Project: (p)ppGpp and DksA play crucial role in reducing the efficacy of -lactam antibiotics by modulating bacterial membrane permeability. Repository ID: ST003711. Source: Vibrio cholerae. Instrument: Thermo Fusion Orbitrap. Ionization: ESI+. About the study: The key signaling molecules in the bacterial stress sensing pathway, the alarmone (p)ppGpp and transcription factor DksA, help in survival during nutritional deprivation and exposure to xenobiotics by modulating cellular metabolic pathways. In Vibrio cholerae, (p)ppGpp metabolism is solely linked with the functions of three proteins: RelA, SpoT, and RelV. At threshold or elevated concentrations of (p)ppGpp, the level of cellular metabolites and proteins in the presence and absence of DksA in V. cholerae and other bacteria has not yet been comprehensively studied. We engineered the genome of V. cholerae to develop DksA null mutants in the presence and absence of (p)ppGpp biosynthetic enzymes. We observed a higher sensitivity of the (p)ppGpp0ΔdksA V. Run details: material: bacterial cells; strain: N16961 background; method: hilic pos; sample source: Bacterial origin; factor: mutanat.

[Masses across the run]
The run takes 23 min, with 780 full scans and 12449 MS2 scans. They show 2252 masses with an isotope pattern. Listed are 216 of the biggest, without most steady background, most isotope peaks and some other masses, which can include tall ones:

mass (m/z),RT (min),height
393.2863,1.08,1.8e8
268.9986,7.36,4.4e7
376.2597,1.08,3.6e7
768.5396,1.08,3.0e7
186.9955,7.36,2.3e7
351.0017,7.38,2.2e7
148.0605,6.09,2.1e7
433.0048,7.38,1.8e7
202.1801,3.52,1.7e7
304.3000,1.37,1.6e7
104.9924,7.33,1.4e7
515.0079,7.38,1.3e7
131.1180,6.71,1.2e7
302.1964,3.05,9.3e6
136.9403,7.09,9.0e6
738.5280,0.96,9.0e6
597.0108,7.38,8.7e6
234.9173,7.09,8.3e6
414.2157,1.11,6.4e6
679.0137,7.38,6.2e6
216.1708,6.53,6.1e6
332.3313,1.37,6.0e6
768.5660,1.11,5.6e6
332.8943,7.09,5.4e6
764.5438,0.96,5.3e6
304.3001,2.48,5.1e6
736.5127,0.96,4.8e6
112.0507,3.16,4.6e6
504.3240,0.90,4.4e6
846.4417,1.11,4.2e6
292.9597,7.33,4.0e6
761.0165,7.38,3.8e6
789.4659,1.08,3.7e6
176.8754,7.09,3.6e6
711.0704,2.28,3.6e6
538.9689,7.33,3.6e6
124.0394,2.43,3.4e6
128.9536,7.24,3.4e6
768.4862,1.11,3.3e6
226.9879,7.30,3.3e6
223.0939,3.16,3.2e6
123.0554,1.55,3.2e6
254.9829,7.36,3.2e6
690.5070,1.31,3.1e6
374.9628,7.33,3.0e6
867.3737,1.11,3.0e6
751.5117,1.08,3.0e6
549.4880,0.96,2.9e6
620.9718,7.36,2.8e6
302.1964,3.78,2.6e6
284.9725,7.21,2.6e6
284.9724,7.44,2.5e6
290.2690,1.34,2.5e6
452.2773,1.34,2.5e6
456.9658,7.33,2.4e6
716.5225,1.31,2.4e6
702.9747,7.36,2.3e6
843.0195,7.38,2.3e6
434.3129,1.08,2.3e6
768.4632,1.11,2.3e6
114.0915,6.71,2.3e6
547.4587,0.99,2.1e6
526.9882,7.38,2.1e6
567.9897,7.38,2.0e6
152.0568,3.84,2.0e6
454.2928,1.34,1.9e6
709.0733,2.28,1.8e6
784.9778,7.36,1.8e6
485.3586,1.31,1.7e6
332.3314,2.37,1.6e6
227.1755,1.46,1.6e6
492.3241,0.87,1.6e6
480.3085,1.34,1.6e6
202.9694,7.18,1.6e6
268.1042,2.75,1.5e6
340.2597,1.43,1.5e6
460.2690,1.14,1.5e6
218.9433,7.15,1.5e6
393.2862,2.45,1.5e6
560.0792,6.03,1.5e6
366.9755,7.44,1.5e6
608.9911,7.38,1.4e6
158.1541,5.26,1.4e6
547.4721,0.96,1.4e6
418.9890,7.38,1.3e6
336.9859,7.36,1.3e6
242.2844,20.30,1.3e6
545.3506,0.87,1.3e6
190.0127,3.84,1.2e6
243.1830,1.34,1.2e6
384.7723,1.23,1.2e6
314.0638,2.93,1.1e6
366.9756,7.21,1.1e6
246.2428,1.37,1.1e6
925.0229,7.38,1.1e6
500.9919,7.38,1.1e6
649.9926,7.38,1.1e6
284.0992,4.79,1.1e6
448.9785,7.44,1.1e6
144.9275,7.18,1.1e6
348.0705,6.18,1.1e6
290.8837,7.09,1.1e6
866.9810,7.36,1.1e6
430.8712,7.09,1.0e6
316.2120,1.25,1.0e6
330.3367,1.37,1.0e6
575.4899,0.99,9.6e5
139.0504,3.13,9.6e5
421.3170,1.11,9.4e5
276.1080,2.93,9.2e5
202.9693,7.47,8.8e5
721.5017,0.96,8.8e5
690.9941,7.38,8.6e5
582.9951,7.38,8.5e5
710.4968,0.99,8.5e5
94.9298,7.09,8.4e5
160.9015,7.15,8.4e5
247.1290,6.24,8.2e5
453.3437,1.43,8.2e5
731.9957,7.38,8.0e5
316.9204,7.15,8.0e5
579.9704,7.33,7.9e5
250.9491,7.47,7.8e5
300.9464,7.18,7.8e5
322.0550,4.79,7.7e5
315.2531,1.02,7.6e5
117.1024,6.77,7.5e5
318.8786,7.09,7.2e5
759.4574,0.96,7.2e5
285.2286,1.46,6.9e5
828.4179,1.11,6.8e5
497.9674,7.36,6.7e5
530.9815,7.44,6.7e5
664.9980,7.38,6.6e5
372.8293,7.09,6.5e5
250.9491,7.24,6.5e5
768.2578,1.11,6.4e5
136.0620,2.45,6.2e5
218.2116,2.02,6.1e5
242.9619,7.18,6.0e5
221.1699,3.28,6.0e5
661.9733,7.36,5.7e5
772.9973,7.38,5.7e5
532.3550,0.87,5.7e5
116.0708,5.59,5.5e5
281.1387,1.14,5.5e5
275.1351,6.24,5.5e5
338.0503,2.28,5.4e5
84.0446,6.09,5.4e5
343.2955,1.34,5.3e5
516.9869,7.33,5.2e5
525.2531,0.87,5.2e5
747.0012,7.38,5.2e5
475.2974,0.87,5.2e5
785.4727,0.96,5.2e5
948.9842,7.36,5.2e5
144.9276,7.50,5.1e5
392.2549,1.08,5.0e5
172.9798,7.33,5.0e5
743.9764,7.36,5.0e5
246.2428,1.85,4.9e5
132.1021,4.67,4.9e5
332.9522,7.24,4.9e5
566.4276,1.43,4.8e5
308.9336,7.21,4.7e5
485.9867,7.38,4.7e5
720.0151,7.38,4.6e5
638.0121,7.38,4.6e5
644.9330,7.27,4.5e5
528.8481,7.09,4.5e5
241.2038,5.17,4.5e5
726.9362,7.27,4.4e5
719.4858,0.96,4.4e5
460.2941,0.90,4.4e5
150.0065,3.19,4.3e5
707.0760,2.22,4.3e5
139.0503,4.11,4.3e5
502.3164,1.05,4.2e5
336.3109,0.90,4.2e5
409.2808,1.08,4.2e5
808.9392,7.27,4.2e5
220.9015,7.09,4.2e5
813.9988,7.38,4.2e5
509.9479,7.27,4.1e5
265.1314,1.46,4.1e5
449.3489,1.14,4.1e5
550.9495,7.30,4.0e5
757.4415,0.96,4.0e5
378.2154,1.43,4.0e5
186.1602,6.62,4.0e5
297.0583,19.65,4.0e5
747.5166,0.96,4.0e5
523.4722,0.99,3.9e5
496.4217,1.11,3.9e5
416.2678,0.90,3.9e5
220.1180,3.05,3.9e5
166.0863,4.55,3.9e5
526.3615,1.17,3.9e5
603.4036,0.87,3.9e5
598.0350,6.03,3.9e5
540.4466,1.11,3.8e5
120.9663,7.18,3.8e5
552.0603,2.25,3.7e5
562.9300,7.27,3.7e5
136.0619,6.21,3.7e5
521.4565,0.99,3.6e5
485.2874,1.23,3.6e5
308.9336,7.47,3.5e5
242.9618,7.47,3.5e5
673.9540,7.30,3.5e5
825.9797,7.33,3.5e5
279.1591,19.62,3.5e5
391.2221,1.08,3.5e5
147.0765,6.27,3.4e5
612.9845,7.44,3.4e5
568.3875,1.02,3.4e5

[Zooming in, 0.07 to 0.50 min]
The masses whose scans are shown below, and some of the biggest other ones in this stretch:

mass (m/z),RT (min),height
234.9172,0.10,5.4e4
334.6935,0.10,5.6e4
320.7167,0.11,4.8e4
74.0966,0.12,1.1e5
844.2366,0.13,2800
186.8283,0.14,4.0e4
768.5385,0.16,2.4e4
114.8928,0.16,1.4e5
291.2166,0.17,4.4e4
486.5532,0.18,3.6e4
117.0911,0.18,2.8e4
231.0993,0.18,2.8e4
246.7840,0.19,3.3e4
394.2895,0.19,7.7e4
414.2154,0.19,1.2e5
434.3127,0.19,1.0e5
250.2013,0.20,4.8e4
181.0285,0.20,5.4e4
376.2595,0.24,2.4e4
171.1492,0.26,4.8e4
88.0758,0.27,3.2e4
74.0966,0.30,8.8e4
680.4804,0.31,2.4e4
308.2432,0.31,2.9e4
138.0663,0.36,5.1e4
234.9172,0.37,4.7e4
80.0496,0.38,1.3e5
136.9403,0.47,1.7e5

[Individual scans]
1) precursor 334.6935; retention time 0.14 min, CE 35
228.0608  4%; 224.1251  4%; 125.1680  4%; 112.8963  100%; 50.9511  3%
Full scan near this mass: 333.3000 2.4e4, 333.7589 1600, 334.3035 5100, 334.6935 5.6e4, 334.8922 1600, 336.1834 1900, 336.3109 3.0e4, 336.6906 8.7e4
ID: Likely inorganic or metal-containing ion.

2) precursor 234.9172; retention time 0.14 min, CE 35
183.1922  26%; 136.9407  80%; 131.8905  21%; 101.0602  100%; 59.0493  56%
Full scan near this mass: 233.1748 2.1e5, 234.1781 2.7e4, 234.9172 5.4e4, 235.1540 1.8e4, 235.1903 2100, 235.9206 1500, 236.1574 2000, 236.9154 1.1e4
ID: Losses from the precursor: H3PO4 to 136.9407.

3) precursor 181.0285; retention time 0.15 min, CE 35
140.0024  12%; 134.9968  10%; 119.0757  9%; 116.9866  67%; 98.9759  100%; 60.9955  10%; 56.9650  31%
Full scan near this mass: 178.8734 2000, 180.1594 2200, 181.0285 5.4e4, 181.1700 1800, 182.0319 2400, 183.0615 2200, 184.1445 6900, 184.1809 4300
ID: Likely inorganic or metal-containing ion.

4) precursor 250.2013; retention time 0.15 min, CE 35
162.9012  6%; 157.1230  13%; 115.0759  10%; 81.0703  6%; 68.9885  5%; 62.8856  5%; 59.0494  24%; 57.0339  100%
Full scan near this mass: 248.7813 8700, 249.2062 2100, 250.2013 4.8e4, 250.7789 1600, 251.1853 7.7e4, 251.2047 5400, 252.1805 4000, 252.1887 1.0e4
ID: Tentative composition C12H28NO4+.
Candidates for C12H24O4 [M+NH4]+, with the chance of each:
- C=CCOCC(C)OCC(C)OCC(C)O, p=0.31
- 2-[2-(2-prop-2-enoxypropoxy)propoxy]propan-1-ol, C=CCOC(C)COC(C)COC(C)CO, p=0.05
- something else, p=0.64
Peak formulas, by exact mass:
- 57.0339 C3H5O+
- 59.0494 C3H7O+
- 81.0703 C6H9+
- 115.0759 C6H11O2+
- 157.1230 C9H17O2+

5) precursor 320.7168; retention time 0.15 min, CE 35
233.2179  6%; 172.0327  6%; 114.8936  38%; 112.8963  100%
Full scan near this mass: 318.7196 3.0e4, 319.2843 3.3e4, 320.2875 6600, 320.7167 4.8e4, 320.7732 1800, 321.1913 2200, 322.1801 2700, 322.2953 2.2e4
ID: Likely inorganic or metal-containing ion. A better scan would help confirm this.

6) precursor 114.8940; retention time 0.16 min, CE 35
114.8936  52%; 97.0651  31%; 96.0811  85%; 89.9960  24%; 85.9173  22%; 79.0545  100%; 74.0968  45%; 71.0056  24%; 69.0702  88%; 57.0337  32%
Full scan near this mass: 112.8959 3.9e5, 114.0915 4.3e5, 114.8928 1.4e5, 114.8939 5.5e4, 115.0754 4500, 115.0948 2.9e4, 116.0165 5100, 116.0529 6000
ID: Unassigned.

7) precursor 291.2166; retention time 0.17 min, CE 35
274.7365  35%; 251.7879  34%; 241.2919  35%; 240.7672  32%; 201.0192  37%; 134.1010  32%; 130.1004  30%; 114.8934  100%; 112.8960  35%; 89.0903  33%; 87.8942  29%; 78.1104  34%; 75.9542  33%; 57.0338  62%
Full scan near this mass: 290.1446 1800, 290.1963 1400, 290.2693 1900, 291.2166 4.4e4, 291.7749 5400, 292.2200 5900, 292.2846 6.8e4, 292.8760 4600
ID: Tentative composition C15H31O5+. A better scan would help confirm this. Much of the strong signal is not assigned to this ion.

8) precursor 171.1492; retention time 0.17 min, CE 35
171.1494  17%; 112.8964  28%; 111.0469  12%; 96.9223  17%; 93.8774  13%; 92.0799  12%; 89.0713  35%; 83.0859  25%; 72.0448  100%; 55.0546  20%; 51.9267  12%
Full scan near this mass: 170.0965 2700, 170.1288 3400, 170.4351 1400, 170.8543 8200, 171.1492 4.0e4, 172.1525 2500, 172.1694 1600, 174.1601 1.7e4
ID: [M+H]+ of C9H18N2O; best candidate, uncertain: 3-Cyclohexyl-1,1-dimethylurea, CN(C)C(=O)NC1CCCCC1.
Candidates for C9H18N2O [M+H]+, with the chance of each:
- 3-Cyclohexyl-1,1-dimethylurea, CN(C)C(=O)NC1CCCCC1, p=0.58
- N,N,4,4,6-pentamethyl-5,6-dihydro-1,3-oxazin-2-amine, CC1CC(C)(C)N=C(N(C)C)O1, p=0.05
- something else, p=0.37
Peak formulas, by exact mass:
- 55.0546 C4H7+
- 72.0448 C3H6NO+ loss of C6H13N
- 83.0859 C6H11+ loss of C3H8N2O
- 89.0713 C3H9N2O+ loss of C6H10
- 171.1494 C9H19N2O+ precursor

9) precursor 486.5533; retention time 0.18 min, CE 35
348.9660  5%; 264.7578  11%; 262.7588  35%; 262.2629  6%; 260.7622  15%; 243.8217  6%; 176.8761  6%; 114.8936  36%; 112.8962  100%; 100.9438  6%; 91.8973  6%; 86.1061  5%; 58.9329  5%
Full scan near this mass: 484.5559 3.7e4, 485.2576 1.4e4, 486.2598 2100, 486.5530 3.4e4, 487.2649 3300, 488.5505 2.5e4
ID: Likely inorganic or metal-containing ion.

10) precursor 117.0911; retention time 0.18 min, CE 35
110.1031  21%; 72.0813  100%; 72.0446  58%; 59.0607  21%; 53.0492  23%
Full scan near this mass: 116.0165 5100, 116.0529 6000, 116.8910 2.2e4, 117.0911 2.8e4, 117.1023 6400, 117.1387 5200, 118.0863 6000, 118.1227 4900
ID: Likely formula C6H12O2 ([M+H]+, ion C6H13O2+). Much of the strong signal is not assigned to this ion. The spectrum may be mixed.

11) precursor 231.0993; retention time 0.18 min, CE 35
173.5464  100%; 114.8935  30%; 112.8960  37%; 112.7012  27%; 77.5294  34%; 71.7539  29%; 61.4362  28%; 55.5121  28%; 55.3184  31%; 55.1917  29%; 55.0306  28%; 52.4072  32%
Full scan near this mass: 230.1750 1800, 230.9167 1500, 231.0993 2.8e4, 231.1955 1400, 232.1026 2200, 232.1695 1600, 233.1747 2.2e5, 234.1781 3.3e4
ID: Tentative composition C9H20KO4+. Another ion of the same compound would help confirm this. Much of the strong signal is not assigned to this ion.

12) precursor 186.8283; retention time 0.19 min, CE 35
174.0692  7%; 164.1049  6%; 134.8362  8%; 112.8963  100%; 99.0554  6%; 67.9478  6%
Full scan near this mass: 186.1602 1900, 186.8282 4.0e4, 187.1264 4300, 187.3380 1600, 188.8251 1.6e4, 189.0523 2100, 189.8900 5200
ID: Likely inorganic or metal-containing ion.

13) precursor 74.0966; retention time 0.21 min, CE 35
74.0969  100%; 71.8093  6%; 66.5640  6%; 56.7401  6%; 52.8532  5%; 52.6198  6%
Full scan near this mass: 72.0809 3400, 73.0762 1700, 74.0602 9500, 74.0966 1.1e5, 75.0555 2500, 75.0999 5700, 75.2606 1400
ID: Tentative composition C4H12N+. May be an in-source fragment.

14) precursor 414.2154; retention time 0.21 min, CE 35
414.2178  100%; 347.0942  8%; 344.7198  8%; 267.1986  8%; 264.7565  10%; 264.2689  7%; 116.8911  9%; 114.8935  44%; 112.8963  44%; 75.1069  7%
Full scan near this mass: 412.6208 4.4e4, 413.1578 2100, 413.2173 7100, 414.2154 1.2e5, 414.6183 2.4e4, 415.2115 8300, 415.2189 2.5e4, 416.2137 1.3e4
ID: Tentative composition C21H33KN3O3+. Another ion of the same compound would help confirm this.

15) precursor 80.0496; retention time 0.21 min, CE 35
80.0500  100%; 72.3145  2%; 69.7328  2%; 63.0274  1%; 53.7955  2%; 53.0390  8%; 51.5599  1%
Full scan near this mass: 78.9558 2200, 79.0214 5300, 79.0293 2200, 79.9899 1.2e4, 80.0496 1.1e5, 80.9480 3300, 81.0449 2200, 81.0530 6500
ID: Ion formula C5H6N+; adduct and structure open. A better scan would help confirm this.

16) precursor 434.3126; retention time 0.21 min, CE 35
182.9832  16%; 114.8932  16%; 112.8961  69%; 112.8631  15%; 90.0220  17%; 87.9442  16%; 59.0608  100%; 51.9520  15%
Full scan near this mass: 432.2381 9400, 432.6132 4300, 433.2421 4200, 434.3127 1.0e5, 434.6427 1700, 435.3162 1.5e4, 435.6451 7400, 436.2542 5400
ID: Tentative composition C23H40N5O3+. Another ion of the same compound would help confirm this. Much of the strong signal is not assigned to this ion.

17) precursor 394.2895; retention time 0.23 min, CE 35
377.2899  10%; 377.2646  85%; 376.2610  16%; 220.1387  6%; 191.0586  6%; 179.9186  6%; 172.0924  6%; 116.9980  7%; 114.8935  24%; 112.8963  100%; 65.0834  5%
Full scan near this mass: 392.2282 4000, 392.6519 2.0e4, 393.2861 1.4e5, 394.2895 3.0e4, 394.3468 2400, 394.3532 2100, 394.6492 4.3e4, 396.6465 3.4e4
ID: Tentative composition C21H37N4O3+. The selected precursor is its M+1 isotope peak. The spectrum may be mixed.

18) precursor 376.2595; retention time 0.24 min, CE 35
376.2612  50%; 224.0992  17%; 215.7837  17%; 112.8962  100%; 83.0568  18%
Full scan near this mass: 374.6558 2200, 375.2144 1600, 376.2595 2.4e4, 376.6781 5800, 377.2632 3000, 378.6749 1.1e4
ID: Tentative composition C21H34N3O3+. Another ion of the same compound would help confirm this. Much of the strong signal is not assigned to this ion.

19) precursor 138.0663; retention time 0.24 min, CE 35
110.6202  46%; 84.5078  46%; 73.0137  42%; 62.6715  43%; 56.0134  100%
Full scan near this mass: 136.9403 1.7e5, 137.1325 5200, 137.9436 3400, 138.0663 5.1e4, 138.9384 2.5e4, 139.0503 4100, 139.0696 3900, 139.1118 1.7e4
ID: Ion formula C6H8N3O+; adduct and structure open. A better scan would help confirm this. Much of the strong signal is not assigned to this ion.

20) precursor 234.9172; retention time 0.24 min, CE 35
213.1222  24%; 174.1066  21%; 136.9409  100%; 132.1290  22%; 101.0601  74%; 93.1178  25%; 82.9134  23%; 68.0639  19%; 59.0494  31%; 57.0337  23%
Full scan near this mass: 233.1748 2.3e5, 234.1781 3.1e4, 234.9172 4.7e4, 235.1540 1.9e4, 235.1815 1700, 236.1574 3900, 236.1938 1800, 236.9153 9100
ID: Losses from the precursor: H3PO4 to 136.9409. The spectrum may be mixed.

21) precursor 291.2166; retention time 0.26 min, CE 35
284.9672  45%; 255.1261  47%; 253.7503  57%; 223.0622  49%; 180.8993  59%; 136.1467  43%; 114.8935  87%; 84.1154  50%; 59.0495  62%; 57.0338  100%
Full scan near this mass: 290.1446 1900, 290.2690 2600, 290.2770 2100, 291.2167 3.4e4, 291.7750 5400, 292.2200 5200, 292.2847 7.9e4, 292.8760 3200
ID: Tentative composition C15H31O5+. Much of the strong signal is not assigned to this ion.

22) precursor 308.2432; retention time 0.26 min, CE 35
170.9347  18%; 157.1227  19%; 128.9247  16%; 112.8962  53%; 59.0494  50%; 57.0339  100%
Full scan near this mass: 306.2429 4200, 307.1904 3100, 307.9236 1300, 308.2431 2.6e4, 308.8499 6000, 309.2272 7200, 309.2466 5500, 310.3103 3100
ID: Tentative composition C15H34NO5+.
Candidates for C15H30O5 [M+NH4]+, with the chance of each:
- C=CCOCC(C)OCC(C)OCC(C)OCC(C)O, p=0.13
- CCCCCC(=O)OCC(C)OCC(C)OCC(C)O (in silico), p=0.07
- something else, p=0.80
Peak formulas, by exact mass:
- 57.0339 C3H5O+
- 59.0494 C3H7O+
- 157.1227 C9H17O2+

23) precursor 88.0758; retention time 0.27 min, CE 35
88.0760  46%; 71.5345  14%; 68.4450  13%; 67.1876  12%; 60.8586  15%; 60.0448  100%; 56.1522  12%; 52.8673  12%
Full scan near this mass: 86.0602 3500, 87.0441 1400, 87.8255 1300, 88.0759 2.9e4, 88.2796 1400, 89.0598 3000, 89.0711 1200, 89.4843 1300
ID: Likely formula C4H9NO ([M+H]+, ion C4H10NO+). A better scan would help confirm this.
Candidates for C4H9NO [M+H]+, with the chance of each:
- N-ethylacetamide, CCNC(C)=O, p=0.14
- something else, p=0.86
Peak formulas, by exact mass:
- 60.0448 C2H6NO+ loss of C2H4
- 88.0760 C4H10NO+ precursor

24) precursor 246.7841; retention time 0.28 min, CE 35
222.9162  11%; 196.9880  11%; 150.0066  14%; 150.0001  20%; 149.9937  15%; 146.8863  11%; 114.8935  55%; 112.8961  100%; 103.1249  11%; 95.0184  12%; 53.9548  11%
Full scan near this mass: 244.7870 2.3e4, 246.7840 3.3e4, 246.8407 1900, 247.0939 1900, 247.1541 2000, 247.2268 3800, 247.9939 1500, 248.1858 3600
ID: Likely inorganic or metal-containing ion.

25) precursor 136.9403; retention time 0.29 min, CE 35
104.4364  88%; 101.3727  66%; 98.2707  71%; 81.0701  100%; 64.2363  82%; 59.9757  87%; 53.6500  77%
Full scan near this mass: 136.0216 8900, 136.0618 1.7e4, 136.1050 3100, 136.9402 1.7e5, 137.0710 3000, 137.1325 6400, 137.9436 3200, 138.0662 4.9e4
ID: Likely inorganic or metal-containing ion. A better scan would help confirm this.

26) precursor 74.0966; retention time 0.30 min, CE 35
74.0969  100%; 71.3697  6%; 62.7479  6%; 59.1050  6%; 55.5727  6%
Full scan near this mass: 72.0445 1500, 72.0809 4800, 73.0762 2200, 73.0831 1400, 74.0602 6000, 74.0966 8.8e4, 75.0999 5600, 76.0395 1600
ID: Tentative composition C4H12N+. May be an in-source fragment.

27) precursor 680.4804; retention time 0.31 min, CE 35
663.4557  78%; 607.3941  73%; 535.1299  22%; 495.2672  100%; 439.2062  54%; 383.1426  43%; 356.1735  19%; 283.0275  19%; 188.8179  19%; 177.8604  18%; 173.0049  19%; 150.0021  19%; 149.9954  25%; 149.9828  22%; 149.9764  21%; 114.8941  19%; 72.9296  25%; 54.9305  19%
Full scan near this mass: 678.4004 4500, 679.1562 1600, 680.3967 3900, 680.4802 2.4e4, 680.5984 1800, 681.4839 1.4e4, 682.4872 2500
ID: Tentative composition C42H67NO4P+.
Peak formulas, by exact mass:
- 383.1426 C22H24O4P+
- 439.2062 C26H32O4P+
- 495.2672 C30H40O4P+
- 607.3941 C38H56O4P+ loss of C4H11N
- 663.4557 C42H64O4P+ loss of NH3

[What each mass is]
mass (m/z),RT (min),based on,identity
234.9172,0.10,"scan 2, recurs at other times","not assigned (perhaps background, or a peak's tail)"
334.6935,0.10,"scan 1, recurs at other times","probably an inorganic or metal-containing ion (perhaps background, or a peak's tail)"
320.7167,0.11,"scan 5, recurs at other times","probably an inorganic or metal-containing ion (perhaps background, or a peak's tail)"
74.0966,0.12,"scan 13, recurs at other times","tentatively C4H12N+ (perhaps background, or a peak's tail)"
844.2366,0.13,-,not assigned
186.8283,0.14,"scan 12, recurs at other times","probably an inorganic or metal-containing ion (perhaps background, or a peak's tail)"
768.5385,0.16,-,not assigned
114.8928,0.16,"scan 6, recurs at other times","not assigned (perhaps background, or a peak's tail)"
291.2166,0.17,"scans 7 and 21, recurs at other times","tentatively C15H31O5+ (the spectrum may be mixed) (perhaps background, or a peak's tail)"
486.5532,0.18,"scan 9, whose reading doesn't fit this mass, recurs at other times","not assigned (perhaps background, or a peak's tail)"
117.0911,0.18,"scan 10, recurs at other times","probably C6H12O2 [M+H]+ (the spectrum may be mixed) (perhaps background, or a peak's tail)"
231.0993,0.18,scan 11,tentatively C9H20KO4+ (the spectrum may be mixed)
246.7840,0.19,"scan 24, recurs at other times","probably an inorganic or metal-containing ion (perhaps background, or a peak's tail)"
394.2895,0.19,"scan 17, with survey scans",probably an isotope peak of 393.2861
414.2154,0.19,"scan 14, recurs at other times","tentatively C21H33KN3O3+ (perhaps background, or a peak's tail)"
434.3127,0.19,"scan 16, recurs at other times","tentatively C23H40N5O3+ (the spectrum may be mixed) (perhaps background, or a peak's tail)"
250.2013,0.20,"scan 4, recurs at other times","tentatively C12H28NO4+ (perhaps background, or a peak's tail)"
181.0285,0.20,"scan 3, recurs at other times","probably an inorganic or metal-containing ion (perhaps background, or a peak's tail)"
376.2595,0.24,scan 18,tentatively C21H34N3O3+ (the spectrum may be mixed)
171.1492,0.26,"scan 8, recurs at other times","tentatively 3-Cyclohexyl-1,1-dimethylurea, C9H18N2O [M+H]+ (perhaps background, or a peak's tail)"
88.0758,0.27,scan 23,probably C4H9NO [M+H]+
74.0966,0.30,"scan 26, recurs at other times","tentatively C4H12N+ (perhaps background, or a peak's tail)"
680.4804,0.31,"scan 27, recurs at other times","tentatively C42H67NO4P+ (perhaps background, or a peak's tail)"
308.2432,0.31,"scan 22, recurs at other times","tentatively C15H34NO5+ (perhaps background, or a peak's tail)"
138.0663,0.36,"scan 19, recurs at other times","probably C6H8N3O+ (the spectrum may be mixed) (perhaps background, or a peak's tail)"
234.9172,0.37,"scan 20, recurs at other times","not assigned (perhaps background, or a peak's tail)"
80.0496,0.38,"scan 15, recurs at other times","probably C5H6N+ (perhaps background, or a peak's tail)"
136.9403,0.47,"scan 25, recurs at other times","probably an inorganic or metal-containing ion (perhaps background, or a peak's tail)"